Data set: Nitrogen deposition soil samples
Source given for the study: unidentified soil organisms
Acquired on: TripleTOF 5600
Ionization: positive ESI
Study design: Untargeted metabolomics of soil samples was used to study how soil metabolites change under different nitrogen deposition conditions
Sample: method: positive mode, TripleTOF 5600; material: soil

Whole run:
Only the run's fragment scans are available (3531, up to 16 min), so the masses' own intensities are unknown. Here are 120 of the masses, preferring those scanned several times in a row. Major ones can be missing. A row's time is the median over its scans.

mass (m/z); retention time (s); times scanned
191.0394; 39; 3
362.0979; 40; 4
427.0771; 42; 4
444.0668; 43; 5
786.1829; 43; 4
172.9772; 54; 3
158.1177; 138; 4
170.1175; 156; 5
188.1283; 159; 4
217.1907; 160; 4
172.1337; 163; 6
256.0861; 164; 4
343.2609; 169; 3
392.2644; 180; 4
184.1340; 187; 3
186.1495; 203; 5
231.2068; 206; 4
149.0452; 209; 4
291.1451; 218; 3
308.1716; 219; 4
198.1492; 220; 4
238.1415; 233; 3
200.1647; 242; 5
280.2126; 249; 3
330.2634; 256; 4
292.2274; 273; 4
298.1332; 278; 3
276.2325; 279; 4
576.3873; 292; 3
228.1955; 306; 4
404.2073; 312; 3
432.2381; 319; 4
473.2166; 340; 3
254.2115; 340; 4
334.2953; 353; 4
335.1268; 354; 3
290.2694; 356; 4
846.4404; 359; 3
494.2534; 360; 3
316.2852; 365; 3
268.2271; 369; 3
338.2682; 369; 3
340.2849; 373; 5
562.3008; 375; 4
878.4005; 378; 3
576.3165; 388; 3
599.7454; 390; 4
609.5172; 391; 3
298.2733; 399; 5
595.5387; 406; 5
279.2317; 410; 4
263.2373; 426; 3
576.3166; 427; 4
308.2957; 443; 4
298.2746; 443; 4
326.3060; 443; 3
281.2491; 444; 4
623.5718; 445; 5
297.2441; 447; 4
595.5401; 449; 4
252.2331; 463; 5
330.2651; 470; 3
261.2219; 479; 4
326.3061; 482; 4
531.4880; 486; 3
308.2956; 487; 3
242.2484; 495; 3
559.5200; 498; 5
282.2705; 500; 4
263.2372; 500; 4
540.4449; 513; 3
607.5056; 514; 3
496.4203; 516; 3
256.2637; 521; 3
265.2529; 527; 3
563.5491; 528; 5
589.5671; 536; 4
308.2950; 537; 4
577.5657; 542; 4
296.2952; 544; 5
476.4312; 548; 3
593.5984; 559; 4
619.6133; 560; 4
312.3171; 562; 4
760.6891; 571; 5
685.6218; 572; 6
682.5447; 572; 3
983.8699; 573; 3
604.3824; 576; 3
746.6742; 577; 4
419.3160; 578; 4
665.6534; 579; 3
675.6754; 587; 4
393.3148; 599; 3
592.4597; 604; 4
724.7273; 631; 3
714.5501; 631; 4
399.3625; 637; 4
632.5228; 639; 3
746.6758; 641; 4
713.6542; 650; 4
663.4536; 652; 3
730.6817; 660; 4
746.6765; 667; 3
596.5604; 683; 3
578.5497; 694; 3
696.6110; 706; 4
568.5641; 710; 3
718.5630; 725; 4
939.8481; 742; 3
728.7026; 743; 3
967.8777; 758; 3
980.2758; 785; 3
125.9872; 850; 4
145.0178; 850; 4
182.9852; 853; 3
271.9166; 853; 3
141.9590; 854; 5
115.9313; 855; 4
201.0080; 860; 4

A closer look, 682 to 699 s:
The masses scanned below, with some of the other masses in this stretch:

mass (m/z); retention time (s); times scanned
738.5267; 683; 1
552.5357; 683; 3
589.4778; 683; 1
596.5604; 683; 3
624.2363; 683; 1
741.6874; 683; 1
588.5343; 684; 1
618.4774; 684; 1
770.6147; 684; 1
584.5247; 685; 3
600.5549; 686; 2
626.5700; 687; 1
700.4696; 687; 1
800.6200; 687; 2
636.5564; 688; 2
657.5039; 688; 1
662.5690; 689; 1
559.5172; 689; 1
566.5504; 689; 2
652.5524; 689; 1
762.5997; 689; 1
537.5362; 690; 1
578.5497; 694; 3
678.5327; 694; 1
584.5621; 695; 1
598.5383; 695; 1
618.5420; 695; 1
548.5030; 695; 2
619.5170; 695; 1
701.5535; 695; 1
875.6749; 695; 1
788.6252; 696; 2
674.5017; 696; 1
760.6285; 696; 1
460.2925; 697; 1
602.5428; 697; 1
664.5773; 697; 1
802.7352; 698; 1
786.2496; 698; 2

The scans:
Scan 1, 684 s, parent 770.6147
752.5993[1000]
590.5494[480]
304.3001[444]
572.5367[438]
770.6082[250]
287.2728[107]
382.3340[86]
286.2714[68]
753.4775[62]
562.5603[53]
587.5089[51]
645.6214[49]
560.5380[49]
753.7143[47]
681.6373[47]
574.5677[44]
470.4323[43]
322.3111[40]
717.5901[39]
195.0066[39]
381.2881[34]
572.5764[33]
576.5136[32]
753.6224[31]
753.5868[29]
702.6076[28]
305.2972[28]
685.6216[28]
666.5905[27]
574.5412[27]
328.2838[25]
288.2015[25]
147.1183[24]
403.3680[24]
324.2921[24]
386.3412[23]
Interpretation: C44H84NO9+; most likely C44H83NO9 as [M+H]+. No structure assigned. Class: Sphingolipids.
Fragment ions:
770.6082 = C44H84NO9+ (precursor)
752.5993 = C44H82NO8+
645.6214 = C43H81O3+
590.5494 = C38H72NO3+
562.5603 = C37H72NO2+
560.5380 = C37H70NO2+
382.3340 = C23H44NO3+
322.3111 = C21H40NO+
304.3001 = C21H38N+
287.2728 = C21H35+

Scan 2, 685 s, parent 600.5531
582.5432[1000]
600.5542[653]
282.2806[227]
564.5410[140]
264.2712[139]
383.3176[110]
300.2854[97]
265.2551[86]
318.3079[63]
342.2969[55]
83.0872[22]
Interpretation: C36H74NO5+; most likely C36H73NO5 as [M+H]+. No structure assigned. Class: Sphingolipids.
Fragment ions:
600.5542 = C36H74NO5+ (precursor)
582.5432 = C36H72NO4+
282.2806 = C18H36NO+
265.2551 = C18H33O+
264.2712 = C18H34N+

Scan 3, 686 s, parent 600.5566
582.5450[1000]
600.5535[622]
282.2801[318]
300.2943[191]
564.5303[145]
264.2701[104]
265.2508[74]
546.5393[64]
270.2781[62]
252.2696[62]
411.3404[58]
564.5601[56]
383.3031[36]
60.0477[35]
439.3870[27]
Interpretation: C36H74NO5+; most likely C36H73NO5 as [M+H]+. No structure assigned. Class: Sphingolipids.
Fragment ions:
600.5535 = C36H74NO5+ (precursor)
582.5450 = C36H72NO4+
282.2801 = C18H36NO+
270.2781 = C17H36NO+
264.2701 = C18H34N+
252.2696 = C17H34N+

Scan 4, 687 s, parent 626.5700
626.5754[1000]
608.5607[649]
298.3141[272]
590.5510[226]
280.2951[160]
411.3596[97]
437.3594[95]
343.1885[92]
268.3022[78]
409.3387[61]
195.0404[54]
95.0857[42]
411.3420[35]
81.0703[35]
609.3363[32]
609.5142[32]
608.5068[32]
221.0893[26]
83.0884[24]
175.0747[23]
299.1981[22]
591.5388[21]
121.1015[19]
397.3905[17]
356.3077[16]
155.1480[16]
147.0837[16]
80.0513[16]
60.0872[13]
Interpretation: A weak lead: Cer 38:1;O4, C38H75NO5, [M+H]+.
Fragment ions:
626.5754 = C38H76NO5+ (precursor)
608.5607 = C38H74NO4+
590.5510 = C38H72NO3+
268.3022 = C18H38N+
95.0857 = C7H11+
81.0703 = C6H9+

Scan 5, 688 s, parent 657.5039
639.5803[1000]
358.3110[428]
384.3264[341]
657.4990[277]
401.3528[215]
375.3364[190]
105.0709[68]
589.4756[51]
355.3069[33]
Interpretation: Ion formula probably C39H70NaO6+. Another ion of the same compound would help confirm this. Some main peaks are unassigned, so the spectrum may be mixed.

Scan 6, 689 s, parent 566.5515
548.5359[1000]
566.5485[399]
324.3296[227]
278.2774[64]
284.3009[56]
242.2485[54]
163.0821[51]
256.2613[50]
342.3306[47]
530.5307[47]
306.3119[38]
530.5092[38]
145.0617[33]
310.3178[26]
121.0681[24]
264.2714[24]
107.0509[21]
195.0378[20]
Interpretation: Composition C36H72NO3+; not identified further. This scan alone may not settle the call.

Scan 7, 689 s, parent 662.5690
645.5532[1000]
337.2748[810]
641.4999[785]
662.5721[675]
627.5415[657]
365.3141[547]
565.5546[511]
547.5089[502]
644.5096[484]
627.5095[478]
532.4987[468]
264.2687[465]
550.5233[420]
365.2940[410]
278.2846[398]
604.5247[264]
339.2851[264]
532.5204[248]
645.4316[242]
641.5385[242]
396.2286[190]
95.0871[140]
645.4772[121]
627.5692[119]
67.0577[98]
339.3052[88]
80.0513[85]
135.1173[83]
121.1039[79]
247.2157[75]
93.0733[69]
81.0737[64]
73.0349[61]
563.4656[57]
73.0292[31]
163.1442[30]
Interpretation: Ion formula probably C41H76NO5+.

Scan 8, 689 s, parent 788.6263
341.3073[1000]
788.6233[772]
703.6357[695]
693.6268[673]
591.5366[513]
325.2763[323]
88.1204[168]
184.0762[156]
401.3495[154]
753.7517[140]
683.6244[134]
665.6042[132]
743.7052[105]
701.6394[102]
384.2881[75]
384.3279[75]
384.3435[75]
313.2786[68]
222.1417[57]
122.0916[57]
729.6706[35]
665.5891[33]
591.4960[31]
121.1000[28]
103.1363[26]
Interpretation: Level 4: C44H86NO10+.
Fragment ions:
788.6233 = C44H86NO10+ (precursor)
683.6244 = C42H83O6+
665.6042 = C42H81O5+
591.5366 = C38H71O4+
384.3279 = C26H42NO+
341.3073 = C21H41O3+
325.2763 = C20H37O3+
184.0762 = C12H10NO+

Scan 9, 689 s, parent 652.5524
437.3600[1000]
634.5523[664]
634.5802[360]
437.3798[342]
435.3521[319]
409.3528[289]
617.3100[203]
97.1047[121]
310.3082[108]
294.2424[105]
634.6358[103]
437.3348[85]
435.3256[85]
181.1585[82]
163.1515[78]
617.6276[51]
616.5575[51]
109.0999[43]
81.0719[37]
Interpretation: Composition C39H74NO6+; not identified further. This scan alone may not settle the call.

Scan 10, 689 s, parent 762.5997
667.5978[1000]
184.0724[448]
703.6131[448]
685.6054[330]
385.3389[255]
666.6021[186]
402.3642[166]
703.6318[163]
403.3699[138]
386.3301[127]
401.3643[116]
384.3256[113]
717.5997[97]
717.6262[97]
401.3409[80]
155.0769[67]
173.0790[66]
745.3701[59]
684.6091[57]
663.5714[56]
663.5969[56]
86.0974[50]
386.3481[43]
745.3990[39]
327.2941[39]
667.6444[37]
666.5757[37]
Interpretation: Ion formula probably C42H85NO8P+.

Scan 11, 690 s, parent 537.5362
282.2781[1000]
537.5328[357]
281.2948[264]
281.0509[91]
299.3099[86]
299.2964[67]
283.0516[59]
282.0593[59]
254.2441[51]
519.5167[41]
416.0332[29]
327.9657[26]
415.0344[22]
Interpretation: [M+H]+ of C34H68N2O2; a weak lead is N-[2-(hexadecanoylamino)ethyl]hexadecanamide, CCCCCCCCCCCCCCCC(=O)NCCNC(=O)CCCCCCCCCCCCCCC or something close to it. Class: Fatty Acyls. This scan alone may not settle the call.
Fragment ions:
537.5328 = C34H69N2O2+ (precursor)
299.2964 = C19H39O2+
282.2781 = C18H36NO+
281.2948 = C18H37N2+

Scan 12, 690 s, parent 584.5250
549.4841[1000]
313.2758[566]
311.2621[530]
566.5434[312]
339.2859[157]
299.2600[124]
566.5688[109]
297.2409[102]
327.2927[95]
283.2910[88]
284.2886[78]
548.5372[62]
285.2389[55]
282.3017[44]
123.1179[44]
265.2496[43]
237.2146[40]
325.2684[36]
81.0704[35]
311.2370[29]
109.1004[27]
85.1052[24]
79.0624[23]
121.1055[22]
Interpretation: Composition C35H70NO5+; not identified further. This scan alone may not settle the call.

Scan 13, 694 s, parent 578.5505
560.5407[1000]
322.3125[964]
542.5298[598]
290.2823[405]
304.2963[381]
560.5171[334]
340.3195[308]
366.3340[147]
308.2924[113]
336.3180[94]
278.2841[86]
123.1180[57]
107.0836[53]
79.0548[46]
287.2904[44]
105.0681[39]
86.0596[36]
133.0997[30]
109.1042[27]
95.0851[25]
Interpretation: Composition C37H72NO3+; not identified further.
Fragment ions:
560.5407 = C37H70NO2+
560.5171 = C37H68O3+•
542.5298 = C37H68NO+
340.3195 = C21H42NO2+
322.3125 = C21H40NO+
278.2841 = C19H36N+
123.1180 = C9H15+
79.0548 = C6H7+

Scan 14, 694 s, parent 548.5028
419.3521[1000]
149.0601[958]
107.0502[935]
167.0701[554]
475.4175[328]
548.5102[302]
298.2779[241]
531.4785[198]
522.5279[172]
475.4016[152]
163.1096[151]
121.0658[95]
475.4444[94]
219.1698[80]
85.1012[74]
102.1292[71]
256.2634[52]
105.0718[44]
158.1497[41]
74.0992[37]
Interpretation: Composition C35H66NO3+; not identified further. Class: Fatty Acyls.
Fragment ions:
548.5102 = C35H66NO3+ (precursor)
531.4785 = C35H63O3+
475.4175 = C31H55O3+
419.3521 = C27H47O3+
256.2634 = C16H34NO+
167.0701 = C9H11O3+
149.0601 = C9H9O2+
121.0658 = C8H9O+
107.0502 = C7H7O+
85.1012 = C6H13+

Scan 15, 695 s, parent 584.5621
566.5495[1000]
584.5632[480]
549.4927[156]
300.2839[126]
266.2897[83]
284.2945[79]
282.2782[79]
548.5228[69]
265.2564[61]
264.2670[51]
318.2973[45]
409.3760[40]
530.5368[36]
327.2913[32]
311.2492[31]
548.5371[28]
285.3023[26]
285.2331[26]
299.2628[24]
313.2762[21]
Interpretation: C36H74NO4+; most likely C36H73NO4 as [M+H]+. No structure assigned. Class: Sphingolipids.
Fragment ions:
584.5632 = C36H74NO4+ (precursor)
566.5495 = C36H72NO3+
300.2839 = C22H36+•
284.2945 = C18H38NO+
282.2782 = C18H36NO+

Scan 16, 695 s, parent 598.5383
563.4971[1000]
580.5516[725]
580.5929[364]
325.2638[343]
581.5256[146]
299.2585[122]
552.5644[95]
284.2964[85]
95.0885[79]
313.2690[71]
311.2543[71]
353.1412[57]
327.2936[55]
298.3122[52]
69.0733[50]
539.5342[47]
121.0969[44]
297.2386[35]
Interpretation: Ion formula probably C36H72NO5+.

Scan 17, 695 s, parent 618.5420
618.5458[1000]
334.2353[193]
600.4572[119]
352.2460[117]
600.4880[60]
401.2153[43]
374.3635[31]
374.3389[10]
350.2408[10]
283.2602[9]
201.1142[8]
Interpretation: Likely the lipid Cer 37:1;O3 (C37H73NO4, [M+Na]+). Another ion of the same compound would help confirm this.
Fragment ions:
618.5458 = C37H73NNaO4+ (precursor)
374.3635 = C22H48NO3+
374.3389 = C23H45NNaO+
352.2460 = C18H35NNaO4+
334.2353 = C18H33NNaO3+

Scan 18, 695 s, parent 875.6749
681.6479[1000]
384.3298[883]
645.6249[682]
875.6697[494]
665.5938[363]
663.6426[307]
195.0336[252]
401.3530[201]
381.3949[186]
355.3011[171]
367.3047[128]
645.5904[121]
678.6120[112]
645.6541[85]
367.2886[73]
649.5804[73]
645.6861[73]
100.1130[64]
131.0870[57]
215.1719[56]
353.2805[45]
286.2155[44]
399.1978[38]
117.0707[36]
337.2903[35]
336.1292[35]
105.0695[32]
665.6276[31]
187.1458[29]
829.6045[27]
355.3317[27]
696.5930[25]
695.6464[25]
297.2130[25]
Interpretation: Small ions: 131.0870 C10H11+, 100.1130 C6H14N+. No confident formula. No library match.

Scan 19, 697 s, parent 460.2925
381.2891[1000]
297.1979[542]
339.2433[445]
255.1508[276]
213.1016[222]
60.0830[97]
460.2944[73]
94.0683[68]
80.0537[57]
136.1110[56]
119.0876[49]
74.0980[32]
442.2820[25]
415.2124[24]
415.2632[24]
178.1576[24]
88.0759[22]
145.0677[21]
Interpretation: No confident formula. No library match.

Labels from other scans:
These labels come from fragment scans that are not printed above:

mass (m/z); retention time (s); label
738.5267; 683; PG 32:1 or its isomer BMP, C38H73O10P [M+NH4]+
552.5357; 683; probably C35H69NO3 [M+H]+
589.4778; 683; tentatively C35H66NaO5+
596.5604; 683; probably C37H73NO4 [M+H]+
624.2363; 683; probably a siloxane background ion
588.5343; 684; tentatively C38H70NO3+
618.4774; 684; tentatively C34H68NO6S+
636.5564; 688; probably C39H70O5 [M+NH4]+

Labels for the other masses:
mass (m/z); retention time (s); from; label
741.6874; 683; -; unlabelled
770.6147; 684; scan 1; probably C44H83NO9 [M+H]+
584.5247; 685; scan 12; probably C35H70NO5+
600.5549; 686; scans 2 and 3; probably C36H73NO5 [M+H]+
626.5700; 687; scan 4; tentatively Cer 38:1;O4, C38H75NO5 [M+H]+
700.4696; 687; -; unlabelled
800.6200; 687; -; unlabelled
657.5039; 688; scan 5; tentatively C39H70NaO6+ (the spectrum may be mixed)
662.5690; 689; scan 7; tentatively C41H76NO5+
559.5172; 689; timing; probably [M+Na]+ of the molecule that gives 537.5362 (tentatively N-[2-(hexadecanoylamino)ethyl]hexadecanamide or an isomer), usually a lab contaminant
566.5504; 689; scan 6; probably C36H72NO3+
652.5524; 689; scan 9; probably C39H74NO6+
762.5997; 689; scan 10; tentatively C42H85NO8P+
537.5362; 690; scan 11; tentatively N-[2-(hexadecanoylamino)ethyl]hexadecanamide or an isomer, C34H68N2O2 [M+H]+, usually a lab contaminant
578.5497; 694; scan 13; C37H72NO3+
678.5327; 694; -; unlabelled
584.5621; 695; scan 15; probably C36H73NO4 [M+H]+
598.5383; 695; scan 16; tentatively C36H72NO5+
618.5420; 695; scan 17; likely Cer 37:1;O3, C37H73NO4 [M+Na]+
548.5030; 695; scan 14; C35H66NO3+
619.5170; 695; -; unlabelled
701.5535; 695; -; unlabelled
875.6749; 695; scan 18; unlabelled
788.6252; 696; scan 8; C44H86NO10+
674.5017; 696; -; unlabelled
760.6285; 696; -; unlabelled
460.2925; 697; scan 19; unlabelled
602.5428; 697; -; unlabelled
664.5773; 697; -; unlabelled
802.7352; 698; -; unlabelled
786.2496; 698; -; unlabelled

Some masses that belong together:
- At 690 s, 2 masses probably come from one molecule, tentatively N-[2-(hexadecanoylamino)ethyl]hexadecanamide or an isomer (C34H68N2O2), usually a lab contaminant: 537.5362 [M+H]+ and 559.5172 [M+Na]+.